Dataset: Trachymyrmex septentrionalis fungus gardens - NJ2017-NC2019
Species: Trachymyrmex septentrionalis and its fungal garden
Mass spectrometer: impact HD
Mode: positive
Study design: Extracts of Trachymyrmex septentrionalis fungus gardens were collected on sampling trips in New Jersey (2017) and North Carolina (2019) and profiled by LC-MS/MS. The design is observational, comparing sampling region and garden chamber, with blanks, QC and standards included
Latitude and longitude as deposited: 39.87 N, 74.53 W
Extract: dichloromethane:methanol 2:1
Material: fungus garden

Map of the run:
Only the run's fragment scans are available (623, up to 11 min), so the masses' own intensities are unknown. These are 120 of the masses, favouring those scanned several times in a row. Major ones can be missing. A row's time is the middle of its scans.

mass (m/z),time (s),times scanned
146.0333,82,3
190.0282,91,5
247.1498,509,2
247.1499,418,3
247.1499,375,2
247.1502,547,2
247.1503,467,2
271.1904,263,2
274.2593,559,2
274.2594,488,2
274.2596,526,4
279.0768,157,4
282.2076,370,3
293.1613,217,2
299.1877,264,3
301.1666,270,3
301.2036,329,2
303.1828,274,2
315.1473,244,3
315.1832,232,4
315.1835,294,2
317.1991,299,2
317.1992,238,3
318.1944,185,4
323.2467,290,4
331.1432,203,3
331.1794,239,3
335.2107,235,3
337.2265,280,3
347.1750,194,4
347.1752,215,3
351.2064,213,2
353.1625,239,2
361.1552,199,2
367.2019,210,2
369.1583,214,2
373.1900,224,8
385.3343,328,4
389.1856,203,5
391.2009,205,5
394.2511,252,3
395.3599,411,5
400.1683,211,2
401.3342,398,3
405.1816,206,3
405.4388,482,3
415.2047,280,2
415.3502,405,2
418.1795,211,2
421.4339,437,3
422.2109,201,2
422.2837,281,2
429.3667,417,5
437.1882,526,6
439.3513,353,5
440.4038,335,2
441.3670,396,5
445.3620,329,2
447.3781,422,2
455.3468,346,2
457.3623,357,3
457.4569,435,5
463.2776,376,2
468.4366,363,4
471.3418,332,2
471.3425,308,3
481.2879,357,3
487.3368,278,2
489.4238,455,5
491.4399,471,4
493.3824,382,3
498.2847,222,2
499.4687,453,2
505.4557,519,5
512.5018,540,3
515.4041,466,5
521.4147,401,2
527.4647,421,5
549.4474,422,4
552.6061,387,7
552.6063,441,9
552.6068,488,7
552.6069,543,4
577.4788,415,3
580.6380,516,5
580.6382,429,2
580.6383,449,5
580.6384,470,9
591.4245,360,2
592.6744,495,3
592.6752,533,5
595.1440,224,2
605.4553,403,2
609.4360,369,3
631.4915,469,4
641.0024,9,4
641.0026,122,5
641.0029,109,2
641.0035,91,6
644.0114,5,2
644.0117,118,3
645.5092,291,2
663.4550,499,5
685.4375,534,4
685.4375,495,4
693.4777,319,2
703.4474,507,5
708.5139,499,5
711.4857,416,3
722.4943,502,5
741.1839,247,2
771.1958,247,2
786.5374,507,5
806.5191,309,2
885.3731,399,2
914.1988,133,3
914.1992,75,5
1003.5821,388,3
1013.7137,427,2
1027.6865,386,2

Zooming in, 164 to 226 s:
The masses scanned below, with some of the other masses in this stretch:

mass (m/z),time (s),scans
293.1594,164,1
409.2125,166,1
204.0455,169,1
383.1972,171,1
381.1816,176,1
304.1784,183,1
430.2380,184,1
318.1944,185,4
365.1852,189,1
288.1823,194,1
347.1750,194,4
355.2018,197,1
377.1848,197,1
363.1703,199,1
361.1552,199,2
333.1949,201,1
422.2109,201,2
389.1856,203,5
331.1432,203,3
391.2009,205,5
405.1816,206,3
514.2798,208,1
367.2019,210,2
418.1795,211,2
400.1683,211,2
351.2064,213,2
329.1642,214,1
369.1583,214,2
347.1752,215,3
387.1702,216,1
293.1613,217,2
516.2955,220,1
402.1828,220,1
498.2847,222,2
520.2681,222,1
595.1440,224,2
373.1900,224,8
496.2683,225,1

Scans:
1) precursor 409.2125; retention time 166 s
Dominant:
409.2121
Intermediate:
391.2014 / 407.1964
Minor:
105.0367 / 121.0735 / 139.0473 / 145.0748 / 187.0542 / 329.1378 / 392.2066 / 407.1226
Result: Tentative composition C24H29N2O4+. A better scan would help confirm this.

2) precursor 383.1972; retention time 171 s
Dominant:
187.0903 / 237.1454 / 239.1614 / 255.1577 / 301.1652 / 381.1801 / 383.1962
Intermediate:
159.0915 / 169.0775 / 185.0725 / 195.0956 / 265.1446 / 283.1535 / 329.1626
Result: Tentative composition C22H27N2O4+.

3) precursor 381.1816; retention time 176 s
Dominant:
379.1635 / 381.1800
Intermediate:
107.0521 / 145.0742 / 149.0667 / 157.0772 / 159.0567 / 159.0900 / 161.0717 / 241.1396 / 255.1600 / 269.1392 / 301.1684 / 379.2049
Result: Ion C22H25N2O4+, likely [M+H]+ of C22H24N2O4; structure open.

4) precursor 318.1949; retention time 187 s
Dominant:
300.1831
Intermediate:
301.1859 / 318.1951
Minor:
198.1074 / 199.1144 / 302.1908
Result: Precursor loses H2O to 300.1831. Ranked ion formulas (unconfirmed): C15H29ClN3O2+, score 0.14.

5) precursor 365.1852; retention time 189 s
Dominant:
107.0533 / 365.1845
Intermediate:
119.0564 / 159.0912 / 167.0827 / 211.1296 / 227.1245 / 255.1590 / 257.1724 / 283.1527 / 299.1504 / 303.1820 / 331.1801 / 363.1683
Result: Tentative composition C22H25N2O3+. A better scan would help confirm this.

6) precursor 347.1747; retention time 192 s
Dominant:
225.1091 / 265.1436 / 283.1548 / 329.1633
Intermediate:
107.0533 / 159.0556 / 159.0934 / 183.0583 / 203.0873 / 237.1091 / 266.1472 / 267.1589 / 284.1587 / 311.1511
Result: Precursor loses H2O to 329.1633.

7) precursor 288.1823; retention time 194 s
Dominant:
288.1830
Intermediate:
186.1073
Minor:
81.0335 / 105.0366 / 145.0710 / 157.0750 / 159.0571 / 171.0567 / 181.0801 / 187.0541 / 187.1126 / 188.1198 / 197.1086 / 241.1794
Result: Small ions: 81.0335 C5H5O+.

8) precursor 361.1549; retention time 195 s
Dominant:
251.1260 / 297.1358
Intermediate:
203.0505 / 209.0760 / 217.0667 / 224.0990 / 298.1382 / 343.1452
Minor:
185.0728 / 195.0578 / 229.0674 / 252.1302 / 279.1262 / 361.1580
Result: Ranked ion formulas (unconfirmed): C20H23F2N2S+, score 0.91; C14H25N4O5S+, score 0.09. If right, neutral C20H22F2N2S, [M+H]+. If C20H23F2N2S+: fragment formulas: 251.1260 C15H20FS+, 209.0760 C15H10F+.

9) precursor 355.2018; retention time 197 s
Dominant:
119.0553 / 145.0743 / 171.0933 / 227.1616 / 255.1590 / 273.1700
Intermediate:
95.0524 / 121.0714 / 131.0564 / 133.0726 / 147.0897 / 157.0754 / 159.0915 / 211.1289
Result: Small ions: 159.0915 C10H11N2+.

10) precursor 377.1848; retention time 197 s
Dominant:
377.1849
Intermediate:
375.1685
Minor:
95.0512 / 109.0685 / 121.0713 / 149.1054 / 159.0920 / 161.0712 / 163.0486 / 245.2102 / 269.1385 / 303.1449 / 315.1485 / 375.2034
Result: Small ions: 159.0920 C10H11N2+.

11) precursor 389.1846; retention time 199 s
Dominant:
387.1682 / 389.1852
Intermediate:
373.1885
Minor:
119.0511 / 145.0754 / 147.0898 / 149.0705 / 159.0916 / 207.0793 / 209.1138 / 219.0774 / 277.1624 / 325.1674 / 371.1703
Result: Tentative composition C22H26N2NaO3+. Another ion of the same compound would help confirm this.

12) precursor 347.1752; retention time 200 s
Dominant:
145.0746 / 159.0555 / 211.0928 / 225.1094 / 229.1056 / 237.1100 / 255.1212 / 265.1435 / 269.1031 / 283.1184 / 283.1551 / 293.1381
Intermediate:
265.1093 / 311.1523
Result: Precursor loses 2 H2O to 311.1523.

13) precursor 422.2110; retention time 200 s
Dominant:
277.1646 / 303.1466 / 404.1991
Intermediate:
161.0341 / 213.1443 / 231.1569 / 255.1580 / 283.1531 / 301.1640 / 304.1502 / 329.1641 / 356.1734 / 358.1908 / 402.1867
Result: Precursor loses H2O to 404.1991. Small ions: 161.0341 C8H5N2O2+.

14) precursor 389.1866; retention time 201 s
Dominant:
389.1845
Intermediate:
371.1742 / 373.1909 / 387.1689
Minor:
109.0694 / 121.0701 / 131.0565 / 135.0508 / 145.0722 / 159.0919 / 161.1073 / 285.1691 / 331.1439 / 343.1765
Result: Tentative composition C24H25N2O3+. A better scan would help confirm this.

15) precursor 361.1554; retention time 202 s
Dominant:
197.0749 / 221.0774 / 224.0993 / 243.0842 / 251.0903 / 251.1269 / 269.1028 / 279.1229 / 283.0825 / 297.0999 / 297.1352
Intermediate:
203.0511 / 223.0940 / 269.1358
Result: Tentative composition C19H22FN2O4+. A better scan would help confirm this.

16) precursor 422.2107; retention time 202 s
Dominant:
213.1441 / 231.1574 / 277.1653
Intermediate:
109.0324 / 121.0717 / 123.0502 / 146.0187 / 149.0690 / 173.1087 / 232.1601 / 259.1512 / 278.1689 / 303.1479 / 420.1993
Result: Not annotated.

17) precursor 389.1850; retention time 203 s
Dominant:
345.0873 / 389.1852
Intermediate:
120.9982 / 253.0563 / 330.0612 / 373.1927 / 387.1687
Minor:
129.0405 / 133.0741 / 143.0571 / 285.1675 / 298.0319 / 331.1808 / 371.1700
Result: Tentative composition C22H26N2NaO3+. Another ion of the same compound would help confirm this.

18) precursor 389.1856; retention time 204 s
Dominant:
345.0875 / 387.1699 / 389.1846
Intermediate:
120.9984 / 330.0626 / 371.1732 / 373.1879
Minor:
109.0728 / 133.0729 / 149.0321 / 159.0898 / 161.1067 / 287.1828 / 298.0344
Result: Tentative composition C24H25N2O3+. A better scan would help confirm this.

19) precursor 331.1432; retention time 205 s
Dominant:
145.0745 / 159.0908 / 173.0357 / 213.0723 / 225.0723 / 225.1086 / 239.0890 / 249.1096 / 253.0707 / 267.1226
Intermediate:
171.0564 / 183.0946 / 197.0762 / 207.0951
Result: No annotation.

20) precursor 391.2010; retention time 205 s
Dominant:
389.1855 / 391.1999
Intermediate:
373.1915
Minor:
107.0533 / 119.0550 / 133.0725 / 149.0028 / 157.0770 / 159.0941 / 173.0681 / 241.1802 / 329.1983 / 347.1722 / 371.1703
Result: Tentative composition C24H27N2O3+. A better scan would help confirm this.

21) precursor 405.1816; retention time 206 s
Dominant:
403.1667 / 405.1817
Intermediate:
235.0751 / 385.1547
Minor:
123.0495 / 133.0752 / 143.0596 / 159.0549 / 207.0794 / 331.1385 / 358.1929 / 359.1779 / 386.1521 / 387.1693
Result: Tentative composition C24H25N2O4+.

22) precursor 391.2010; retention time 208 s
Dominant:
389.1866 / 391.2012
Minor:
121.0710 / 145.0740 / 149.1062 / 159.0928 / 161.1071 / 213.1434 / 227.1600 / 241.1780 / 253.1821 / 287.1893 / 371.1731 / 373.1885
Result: Tentative composition C24H27N2O3+. A better scan would help confirm this.

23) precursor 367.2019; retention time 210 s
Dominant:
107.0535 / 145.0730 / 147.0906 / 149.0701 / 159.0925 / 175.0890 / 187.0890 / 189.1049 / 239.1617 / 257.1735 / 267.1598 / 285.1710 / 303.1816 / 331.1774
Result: Tentative composition C22H27N2O3+. Some main peaks are unassigned, so the spectrum may be mixed.

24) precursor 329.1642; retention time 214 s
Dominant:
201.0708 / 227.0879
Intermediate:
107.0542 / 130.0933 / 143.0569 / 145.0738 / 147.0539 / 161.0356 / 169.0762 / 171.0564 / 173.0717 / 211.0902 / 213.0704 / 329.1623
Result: Small ions: 169.0762 C11H9N2+.

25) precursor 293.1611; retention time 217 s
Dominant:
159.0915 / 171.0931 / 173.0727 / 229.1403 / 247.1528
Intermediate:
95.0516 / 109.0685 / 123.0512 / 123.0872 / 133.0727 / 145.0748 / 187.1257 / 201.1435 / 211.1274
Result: Small ions: 159.0915 C10H11N2+.

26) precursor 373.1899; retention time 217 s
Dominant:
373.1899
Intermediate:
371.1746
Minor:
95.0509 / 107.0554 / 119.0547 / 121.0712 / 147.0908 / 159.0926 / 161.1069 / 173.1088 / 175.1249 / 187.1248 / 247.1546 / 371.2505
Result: Small ions: 161.1069 C10H13N2+.

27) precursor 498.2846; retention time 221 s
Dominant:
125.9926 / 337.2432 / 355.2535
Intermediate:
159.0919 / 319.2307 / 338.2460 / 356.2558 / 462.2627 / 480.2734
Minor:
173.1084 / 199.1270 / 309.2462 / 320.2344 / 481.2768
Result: Precursor loses H2O to 480.2734, 2 H2O to 462.2627. Small ions: 159.0919 C10H11N2+.

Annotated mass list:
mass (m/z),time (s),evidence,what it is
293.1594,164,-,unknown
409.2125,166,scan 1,tentatively C24H29N2O4+
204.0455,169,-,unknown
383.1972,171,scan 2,tentatively C22H27N2O4+
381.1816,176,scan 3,probably C22H24N2O4 [M+H]+
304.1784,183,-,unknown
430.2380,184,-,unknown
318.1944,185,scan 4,unknown
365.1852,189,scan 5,tentatively C22H25N2O3+
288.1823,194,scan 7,unknown
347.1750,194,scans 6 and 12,unknown
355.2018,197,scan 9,unknown
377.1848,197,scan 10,unknown
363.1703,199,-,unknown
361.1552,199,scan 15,tentatively C19H22FN2O4+
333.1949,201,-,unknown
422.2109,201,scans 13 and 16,unknown
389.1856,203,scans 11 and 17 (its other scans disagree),tentatively C22H26N2NaO3+
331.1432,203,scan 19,unknown
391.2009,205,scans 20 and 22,tentatively C24H27N2O3+
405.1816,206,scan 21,tentatively C24H25N2O4+
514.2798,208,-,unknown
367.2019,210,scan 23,tentatively C22H27N2O3+ (the spectrum may be mixed)
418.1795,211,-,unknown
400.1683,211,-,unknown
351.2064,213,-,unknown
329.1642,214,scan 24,unknown
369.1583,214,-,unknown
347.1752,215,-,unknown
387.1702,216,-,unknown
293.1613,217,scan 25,unknown
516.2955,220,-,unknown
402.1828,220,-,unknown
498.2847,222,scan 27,unknown
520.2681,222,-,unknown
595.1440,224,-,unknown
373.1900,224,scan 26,unknown
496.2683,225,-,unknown